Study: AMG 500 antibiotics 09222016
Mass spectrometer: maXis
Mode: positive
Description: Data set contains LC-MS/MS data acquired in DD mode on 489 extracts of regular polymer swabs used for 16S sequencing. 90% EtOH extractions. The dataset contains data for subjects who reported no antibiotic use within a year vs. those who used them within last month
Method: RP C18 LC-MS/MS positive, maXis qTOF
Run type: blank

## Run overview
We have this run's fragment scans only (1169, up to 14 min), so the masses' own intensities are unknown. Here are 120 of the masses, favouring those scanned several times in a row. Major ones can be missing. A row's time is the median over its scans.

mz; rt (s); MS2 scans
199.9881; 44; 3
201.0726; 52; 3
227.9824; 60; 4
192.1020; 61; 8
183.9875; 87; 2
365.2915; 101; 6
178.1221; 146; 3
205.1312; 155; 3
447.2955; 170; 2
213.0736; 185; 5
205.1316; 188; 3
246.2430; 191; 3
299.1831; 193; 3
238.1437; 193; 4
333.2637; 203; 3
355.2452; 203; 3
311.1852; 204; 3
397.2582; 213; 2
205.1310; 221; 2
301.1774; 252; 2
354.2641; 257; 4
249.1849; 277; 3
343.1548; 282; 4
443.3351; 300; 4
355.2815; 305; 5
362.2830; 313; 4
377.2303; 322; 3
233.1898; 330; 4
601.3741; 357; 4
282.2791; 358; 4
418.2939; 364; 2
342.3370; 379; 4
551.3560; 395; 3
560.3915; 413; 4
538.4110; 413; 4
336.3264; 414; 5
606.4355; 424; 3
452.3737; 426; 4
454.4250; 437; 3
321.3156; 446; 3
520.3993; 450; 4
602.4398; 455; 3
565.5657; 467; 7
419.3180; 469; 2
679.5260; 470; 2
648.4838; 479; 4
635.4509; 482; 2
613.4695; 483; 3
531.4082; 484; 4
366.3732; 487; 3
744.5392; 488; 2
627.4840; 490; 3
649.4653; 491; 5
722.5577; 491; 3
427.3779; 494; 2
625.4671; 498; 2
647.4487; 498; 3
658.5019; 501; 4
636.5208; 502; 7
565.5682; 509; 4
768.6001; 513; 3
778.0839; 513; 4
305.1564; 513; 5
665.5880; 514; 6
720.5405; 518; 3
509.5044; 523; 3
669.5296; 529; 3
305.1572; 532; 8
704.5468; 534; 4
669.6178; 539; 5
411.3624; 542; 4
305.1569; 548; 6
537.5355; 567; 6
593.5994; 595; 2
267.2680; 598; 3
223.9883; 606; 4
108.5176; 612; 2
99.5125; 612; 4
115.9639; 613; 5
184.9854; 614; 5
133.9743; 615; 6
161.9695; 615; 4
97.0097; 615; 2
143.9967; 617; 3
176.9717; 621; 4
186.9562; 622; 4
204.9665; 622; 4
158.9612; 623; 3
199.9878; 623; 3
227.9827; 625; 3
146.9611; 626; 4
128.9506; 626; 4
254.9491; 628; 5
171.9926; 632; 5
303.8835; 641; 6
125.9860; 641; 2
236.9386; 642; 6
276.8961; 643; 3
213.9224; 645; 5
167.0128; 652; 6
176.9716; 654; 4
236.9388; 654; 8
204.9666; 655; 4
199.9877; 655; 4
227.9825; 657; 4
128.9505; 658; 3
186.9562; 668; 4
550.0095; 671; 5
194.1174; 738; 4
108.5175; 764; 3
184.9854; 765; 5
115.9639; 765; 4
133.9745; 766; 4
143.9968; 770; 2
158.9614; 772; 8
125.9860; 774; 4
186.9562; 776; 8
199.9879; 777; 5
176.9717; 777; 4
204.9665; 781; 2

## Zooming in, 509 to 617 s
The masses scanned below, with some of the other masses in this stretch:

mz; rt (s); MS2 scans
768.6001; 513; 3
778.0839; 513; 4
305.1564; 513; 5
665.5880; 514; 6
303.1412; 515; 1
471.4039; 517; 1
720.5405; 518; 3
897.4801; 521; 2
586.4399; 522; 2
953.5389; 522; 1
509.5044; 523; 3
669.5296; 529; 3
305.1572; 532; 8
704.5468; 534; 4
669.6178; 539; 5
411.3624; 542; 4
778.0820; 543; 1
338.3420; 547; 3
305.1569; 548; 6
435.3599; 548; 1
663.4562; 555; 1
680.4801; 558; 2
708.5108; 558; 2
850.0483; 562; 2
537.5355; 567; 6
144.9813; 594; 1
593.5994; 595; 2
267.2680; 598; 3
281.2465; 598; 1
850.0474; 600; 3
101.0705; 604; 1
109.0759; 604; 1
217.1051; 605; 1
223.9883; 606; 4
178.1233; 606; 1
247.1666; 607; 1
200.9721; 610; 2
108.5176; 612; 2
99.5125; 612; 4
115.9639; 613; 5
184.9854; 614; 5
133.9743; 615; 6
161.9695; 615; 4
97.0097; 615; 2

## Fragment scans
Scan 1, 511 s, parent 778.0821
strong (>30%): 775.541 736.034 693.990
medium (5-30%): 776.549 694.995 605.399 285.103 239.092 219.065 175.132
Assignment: Losses from the precursor: C3H6 to 736.034.

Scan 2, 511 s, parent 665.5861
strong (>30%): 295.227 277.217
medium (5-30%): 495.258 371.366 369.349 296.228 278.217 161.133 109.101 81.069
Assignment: Tentative composition C45H77O3+. Confidence 0.61. Likely class: Steroids and steroid derivatives.
Fragment ions: 81.069 = C6H9+ | 109.101 = C8H13+ | 161.133 = C12H17+ | 277.217 = C18H29O2+ | 295.227 = C18H31O3+ | 369.349 = C27H45+ | 371.366 = C27H47+

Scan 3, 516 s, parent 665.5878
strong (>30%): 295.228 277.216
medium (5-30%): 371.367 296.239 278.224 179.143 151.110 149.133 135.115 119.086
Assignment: Ion C45H77O3+, likely [M+H]+ of C45H76O3; structure open. Confidence 0.92. Likely class: Steroids and steroid derivatives.
Fragment ions: 119.086 = C9H11+ | 149.133 = C11H17+ | 179.143 = C12H19O+ | 277.216 = C18H29O2+ | 278.224 = C18H30O2+• | 295.228 = C18H31O3+ | 371.367 = C27H47+

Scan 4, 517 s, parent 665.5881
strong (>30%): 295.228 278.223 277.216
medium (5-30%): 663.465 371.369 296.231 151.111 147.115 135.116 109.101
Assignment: Ion C45H77O3+, likely [M+H]+ of C45H76O3; structure open. Confidence 0.92. Likely class: Steroids and steroid derivatives.
Fragment ions: 109.101 = C8H13+ | 135.116 = C10H15+ | 151.111 = C10H15O+ | 277.216 = C18H29O2+ | 278.223 = C18H30O2+• | 295.228 = C18H31O3+ | 371.369 = C27H47+

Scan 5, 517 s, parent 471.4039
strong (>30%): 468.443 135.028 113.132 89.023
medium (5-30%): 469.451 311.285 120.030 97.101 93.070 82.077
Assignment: Tentative composition C28H55O5+. Confidence 0.84.
Fragment ions: 89.023 = C3H5O3+ | 93.070 = C7H9+ | 97.101 = C7H13+ | 113.132 = C8H17+ | 135.028 = C4H7O5+

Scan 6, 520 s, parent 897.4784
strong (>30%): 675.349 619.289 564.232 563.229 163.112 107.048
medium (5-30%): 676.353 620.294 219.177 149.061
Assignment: Tentative composition C53H69O12+. Confidence 0.57.
Possible structures for C53H68O12 [M+H]+ (probability): CC(C)(C)c1cc(CCC(=O)OCC(COC(=O)CCc2ccc(O)cc2)(COC(=O)CCc2ccc(O)cc2)COC(=O)CCc2cc(C(C)(C)C)c(O)c(C(C)(C)C)c2)ccc1O (in silico): 0.14 | not listed: 0.86
Fragment ions: 163.112 = C11H15O+ | 563.229 = C32H35O9+ | 564.232 = C32H36O9+• | 619.289 = C36H43O9+ | 620.294 = C36H44O9+• | 675.349 = C40H51O9+

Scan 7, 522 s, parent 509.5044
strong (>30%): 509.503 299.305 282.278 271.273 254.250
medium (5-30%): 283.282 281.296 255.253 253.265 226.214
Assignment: Ion C32H65N2O2+, likely [M+H]+ of C32H64N2O2; structure open. Confidence 0.94. Likely class: Fatty Acyls.
Possible structures for C32H64N2O2 [M+H]+ (probability): N-[2-(tetradecanoylamino)ethyl]hexadecanamide, CCCCCCCCCCCCCCCC(=O)NCCNC(=O)CCCCCCCCCCCCC: 0.50 | not listed: 0.50
Fragment ions: 253.265 = C16H33N2+ | 271.273 = C16H35N2O+ | 281.296 = C18H37N2+ | 282.278 = C18H36NO+ | 299.305 = C18H39N2O+ | 509.503 = C32H65N2O2+ (precursor)

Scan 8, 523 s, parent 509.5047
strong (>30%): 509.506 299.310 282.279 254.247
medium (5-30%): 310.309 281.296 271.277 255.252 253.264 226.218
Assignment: Ion C32H65N2O2+, likely [M+H]+ of C32H64N2O2; structure open. Confidence 0.93. Likely class: Fatty Acyls.
Possible structures for C32H64N2O2 [M+H]+ (probability): N-[2-(tetradecanoylamino)ethyl]hexadecanamide, CCCCCCCCCCCCCCCC(=O)NCCNC(=O)CCCCCCCCCCCCC: 0.50 | not listed: 0.50
Fragment ions: 226.218 = C14H28NO+ | 253.264 = C16H33N2+ | 254.247 = C16H32NO+ | 281.296 = C18H37N2+ | 282.279 = C18H36NO+ | 310.309 = C20H40NO+ (loss of C12H25NO) | 509.506 = C32H65N2O2+ (precursor)

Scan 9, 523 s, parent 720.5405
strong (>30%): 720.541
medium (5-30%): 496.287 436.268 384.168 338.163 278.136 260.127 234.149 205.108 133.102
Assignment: Not annotated.

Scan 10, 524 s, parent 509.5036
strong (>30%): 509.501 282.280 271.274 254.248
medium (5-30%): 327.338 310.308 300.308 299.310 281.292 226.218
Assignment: Ion C32H65N2O2+, likely [M+H]+ of C32H64N2O2; structure open. Confidence 0.92. Likely class: Fatty Acyls.
Possible structures for C32H64N2O2 [M+H]+ (probability): N-[2-(tetradecanoylamino)ethyl]hexadecanamide, CCCCCCCCCCCCCCCC(=O)NCCNC(=O)CCCCCCCCCCCCC: 0.50 | not listed: 0.50
Fragment ions: 226.218 = C14H28NO+ | 254.248 = C16H32NO+ | 271.274 = C16H35N2O+ | 282.280 = C18H36NO+ | 327.338 = C20H43N2O+ (loss of C12H22O) | 509.501 = C32H65N2O2+ (precursor)

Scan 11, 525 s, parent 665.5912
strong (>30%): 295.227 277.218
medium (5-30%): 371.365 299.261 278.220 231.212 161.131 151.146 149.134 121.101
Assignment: Tentative composition C45H77O3+. A better scan would help confirm this.

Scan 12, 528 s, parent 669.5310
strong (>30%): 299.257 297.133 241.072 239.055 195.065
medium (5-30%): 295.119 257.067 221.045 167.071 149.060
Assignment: Tentative composition C39H73O8+. Confidence 0.65.
Fragment ions: 149.060 = C9H9O2+ | 195.065 = C10H11O4+ | 221.045 = C11H9O5+ | 239.055 = C11H11O6+ | 241.072 = C11H13O6+ | 257.067 = C11H13O7+ | 295.119 = C15H19O6+ | 297.133 = C15H21O6+ | 299.257 = C18H35O3+

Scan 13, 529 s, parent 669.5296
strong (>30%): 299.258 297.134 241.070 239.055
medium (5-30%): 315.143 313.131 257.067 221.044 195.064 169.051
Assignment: Tentative composition C39H73O8+. Confidence 0.65.
Fragment ions: 195.064 = C10H11O4+ | 221.044 = C11H9O5+ | 239.055 = C11H11O6+ | 241.070 = C11H13O6+ | 257.067 = C11H13O7+ | 297.134 = C15H21O6+ | 299.258 = C18H35O3+ | 315.143 = C15H23O7+

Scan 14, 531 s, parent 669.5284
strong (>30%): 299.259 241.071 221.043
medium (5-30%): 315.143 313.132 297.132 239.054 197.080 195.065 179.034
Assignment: Tentative composition C39H73O8+. Confidence 0.65.
Fragment ions: 179.034 = C9H7O4+ | 195.065 = C10H11O4+ | 197.080 = C10H13O4+ | 221.043 = C11H9O5+ | 239.054 = C11H11O6+ | 241.071 = C11H13O6+ | 297.132 = C15H21O6+ | 299.259 = C18H35O3+ | 315.143 = C15H23O7+

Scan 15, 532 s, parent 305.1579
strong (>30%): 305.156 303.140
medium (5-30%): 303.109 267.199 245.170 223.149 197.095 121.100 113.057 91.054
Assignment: Tentative formulas, best first: C18H25O2S+, score 0.38.

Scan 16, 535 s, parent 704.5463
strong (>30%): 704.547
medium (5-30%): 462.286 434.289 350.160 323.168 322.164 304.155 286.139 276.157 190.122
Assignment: No confident match or formula.

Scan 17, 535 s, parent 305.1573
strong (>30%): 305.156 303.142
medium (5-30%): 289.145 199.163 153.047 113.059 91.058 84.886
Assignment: Tentative formulas, best first: C18H25O2S+, score 0.20.

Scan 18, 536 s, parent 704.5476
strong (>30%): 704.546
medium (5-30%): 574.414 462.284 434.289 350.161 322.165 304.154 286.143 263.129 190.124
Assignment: No annotation.

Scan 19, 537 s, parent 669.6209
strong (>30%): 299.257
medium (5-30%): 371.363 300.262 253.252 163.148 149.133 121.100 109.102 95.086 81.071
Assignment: Unassigned.

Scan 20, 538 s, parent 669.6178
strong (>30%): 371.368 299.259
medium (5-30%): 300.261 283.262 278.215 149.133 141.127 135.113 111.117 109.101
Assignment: Tentative formulas, best first: C45H81O3+, score 0.72. The first would be C45H80O3 as [M+H]+. Under C45H81O3+: assigned product ions: 371.368 C27H47+, 299.259 C18H35O3+, 283.262 C18H35O2+, 149.133 C11H17+, 141.127 C9H17O+, 111.117 C8H15+, 109.101 C8H13+.

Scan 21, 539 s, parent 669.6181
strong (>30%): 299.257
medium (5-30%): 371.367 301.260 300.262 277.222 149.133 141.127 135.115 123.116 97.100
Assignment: Tentative formulas, best first: C45H81O3+, score 0.74. The first would be C45H80O3 as [M+H]+. Under C45H81O3+: fragments: 371.367 C27H47+, 299.257 C18H35O3+, 149.133 C11H17+, 141.127 C9H17O+, 123.116 C9H15+, 97.100 C7H13+.

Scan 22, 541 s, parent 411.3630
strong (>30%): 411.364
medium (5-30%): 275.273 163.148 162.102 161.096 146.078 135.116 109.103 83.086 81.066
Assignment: Tentative composition C29H47O+.

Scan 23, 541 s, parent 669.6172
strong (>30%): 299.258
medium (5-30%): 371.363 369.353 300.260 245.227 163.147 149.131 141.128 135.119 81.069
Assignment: Unassigned.

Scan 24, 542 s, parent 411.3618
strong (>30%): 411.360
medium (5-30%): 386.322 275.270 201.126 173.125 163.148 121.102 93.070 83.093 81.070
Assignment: Tentative composition C29H47O+. A better scan would help confirm this.

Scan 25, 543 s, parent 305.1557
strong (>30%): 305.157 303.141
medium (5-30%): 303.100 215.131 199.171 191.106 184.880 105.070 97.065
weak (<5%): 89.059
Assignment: Unknown.

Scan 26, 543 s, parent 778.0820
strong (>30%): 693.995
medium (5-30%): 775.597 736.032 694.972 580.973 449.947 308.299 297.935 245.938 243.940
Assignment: Losses from the precursor: C3H6 to 736.032.

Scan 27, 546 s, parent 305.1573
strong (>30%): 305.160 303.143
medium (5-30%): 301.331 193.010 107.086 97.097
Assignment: Tentative formulas, best first: C18H25O2S+, score 0.20; C12H26NaO7+, score 0.13.

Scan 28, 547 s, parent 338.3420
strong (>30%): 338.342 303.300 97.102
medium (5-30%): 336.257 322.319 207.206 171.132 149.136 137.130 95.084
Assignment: Probably FA 22:1 amide, C22H43NO, as [M+H]+.

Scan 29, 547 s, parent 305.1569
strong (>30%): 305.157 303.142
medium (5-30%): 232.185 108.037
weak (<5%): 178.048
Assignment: Tentative composition C16H19F2N4+.

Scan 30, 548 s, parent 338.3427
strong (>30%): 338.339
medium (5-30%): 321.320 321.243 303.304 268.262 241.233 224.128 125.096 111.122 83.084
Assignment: Tentative composition C22H44NO+.

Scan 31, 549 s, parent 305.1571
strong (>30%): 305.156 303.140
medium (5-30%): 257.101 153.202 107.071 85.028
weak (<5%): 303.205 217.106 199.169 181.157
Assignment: Tentative formulas, best first: C18H25O2S+, score 0.30.

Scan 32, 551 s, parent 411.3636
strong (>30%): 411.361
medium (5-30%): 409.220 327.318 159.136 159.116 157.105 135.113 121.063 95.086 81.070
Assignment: Tentative composition C29H47O+. A better scan would help confirm this.

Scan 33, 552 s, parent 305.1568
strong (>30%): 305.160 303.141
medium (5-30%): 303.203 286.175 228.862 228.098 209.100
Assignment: Tentative formulas, best first: C18H25O2S+, score 0.09.

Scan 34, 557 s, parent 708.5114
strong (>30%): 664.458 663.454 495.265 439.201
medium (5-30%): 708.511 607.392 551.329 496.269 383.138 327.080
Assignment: Losses from the precursor: C2H7N to 663.454. Tentative formulas, best first: C37H76NO7P2+, score 0.13.

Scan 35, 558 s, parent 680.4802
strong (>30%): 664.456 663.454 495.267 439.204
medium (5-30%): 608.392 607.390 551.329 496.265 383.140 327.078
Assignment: Tentatively Tris(2,4-di-tert-butylphenyl)phosphate, CC(C)(C)c1ccc(OP(=O)(Oc2ccc(C(C)(C)C)cc2C(C)(C)C)Oc2ccc(C(C)(C)C)cc2C(C)(C)C)c(C(C)(C)C)c1 (C42H63O4P, [M+NH4]+). Confidence 0.51. Likely class: Organic phosphoric acids and derivatives.
Possible structures for C42H63O4P [M+NH4]+ (probability): Tris(2,4-di-tert-butylphenyl)phosphate, CC(C)(C)c1ccc(OP(=O)(Oc2ccc(C(C)(C)C)cc2C(C)(C)C)Oc2ccc(C(C)(C)C)cc2C(C)(C)C)c(C(C)(C)C)c1: 0.51 | not listed: 0.49
Fragment ions: 383.140 = C22H24O4P+ | 439.204 = C26H32O4P+ | 495.267 = C30H40O4P+ (loss of C12H27N) | 551.329 = C34H48O4P+ (loss of C8H19N) | 607.390 = C38H56O4P+ (loss of C4H11N) | 663.454 = C42H64O4P+ (loss of NH3)

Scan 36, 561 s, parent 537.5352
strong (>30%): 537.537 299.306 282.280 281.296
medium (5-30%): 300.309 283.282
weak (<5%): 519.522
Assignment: [M+H]+ of C34H68N2O2; a weak lead is N-[2-(hexadecanoylamino)ethyl]hexadecanamide, CCCCCCCCCCCCCCCC(=O)NCCNC(=O)CCCCCCCCCCCCCCC or something close to it. Confidence 0.68. Likely class: Fatty Acyls.
Fragment ions: 281.296 = C18H37N2+ | 282.280 = C18H36NO+ | 299.306 = C18H39N2O+ | 537.537 = C34H69N2O2+ (precursor)

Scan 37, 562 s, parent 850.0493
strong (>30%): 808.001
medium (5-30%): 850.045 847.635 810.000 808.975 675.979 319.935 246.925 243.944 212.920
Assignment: Losses from the precursor: C3H6 to 808.001.

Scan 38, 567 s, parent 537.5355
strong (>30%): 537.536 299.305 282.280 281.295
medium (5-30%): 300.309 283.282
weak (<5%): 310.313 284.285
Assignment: [M+H]+ of C34H68N2O2; a weak lead is N-[2-(hexadecanoylamino)ethyl]hexadecanamide, CCCCCCCCCCCCCCCC(=O)NCCNC(=O)CCCCCCCCCCCCCCC or something close to it. Confidence 0.68. Likely class: Fatty Acyls.
Fragment ions: 281.295 = C18H37N2+ | 282.280 = C18H36NO+ | 299.305 = C18H39N2O+ | 537.536 = C34H69N2O2+ (precursor)

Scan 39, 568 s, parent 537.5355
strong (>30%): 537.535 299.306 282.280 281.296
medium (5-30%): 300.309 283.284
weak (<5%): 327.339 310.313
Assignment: [M+H]+ of C34H68N2O2; a weak lead is N-[2-(hexadecanoylamino)ethyl]hexadecanamide, CCCCCCCCCCCCCCCC(=O)NCCNC(=O)CCCCCCCCCCCCCCC or something close to it. Confidence 0.68. Likely class: Fatty Acyls.
Fragment ions: 281.296 = C18H37N2+ | 282.280 = C18H36NO+ | 299.306 = C18H39N2O+ | 537.535 = C34H69N2O2+ (precursor)

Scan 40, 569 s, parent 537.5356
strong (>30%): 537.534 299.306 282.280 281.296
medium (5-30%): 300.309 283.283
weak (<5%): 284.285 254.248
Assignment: [M+H]+ of C34H68N2O2; a weak lead is N-[2-(hexadecanoylamino)ethyl]hexadecanamide, CCCCCCCCCCCCCCCC(=O)NCCNC(=O)CCCCCCCCCCCCCCC or something close to it. Confidence 0.68. Likely class: Fatty Acyls.
Fragment ions: 281.296 = C18H37N2+ | 282.280 = C18H36NO+ | 299.306 = C18H39N2O+ | 537.534 = C34H69N2O2+ (precursor)

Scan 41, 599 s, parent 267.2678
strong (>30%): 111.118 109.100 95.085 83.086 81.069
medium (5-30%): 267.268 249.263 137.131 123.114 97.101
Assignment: The ion is C18H35O+. Confidence 1.00.
Fragment ions: 81.069 = C6H9+ (loss of C12H26O) | 83.086 = C6H11+ (loss of C12H24O) | 95.085 = C7H11+ (loss of C11H24O) | 97.101 = C7H13+ (loss of C11H22O) | 137.131 = C10H17+ (loss of C8H18O) | 267.268 = C18H35O+ (precursor)

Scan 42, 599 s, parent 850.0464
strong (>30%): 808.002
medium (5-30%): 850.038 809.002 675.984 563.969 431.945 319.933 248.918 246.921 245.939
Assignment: Losses from the precursor: C3H6 to 808.002.

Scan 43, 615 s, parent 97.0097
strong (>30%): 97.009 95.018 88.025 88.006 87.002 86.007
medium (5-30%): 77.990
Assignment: Tentative composition C2H3F2O2+. This spectrum alone may not be enough to confirm it.

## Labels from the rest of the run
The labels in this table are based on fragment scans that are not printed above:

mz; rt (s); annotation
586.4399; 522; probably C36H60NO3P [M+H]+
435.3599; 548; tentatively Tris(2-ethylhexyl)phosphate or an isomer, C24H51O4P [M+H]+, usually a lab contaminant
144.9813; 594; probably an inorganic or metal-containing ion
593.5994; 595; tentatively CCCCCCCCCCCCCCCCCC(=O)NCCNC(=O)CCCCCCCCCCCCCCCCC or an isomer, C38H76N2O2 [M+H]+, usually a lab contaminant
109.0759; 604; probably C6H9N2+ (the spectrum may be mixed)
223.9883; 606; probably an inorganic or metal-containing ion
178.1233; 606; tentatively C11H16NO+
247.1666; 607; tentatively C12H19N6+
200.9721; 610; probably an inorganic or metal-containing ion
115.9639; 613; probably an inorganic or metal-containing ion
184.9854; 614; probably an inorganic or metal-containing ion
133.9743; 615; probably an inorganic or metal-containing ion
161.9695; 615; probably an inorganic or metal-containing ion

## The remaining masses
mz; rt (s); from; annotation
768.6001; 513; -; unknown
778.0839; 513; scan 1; unknown
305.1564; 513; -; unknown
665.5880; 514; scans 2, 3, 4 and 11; probably C45H76O3 [M+H]+
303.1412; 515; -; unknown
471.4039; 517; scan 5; tentatively C28H55O5+
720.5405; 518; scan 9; unknown
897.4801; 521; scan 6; tentatively C53H69O12+
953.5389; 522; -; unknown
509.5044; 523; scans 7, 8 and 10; probably C32H64N2O2 [M+H]+
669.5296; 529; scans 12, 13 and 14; tentatively C39H73O8+
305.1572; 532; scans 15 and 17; unknown
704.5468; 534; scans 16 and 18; unknown
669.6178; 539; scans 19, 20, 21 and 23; unknown
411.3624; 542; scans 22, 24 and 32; tentatively C29H47O+
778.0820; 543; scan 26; unknown
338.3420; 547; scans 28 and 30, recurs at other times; likely FA 22:1 amide, C22H43NO [M+H]+, usually a lab contaminant (perhaps background, or a peak's tail)
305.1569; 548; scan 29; tentatively C16H19F2N4+
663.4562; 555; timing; probably [M+H]+ of the molecule that gives 680.4801 (tentatively Tris(2,4-di-tert-butylphenyl)phosphate), usually a lab contaminant
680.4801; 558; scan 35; tentatively Tris(2,4-di-tert-butylphenyl)phosphate, C42H63O4P [M+NH4]+, usually a lab contaminant
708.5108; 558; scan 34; unknown
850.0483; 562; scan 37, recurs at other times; unknown (perhaps background, or a peak's tail)
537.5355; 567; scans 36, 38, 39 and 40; tentatively N-[2-(hexadecanoylamino)ethyl]hexadecanamide or an isomer, C34H68N2O2 [M+H]+, usually a lab contaminant
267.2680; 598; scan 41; C18H35O+
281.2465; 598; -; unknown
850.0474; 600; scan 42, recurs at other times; unknown (perhaps background, or a peak's tail)
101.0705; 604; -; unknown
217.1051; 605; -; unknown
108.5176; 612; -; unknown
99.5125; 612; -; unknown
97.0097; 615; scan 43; tentatively C2H3F2O2+

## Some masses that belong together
- At 558 s, 2 masses probably come from one molecule, tentatively Tris(2,4-di-tert-butylphenyl)phosphate (C42H63O4P), usually a lab contaminant: 680.4801 [M+NH4]+ and 663.4562 [M+H]+.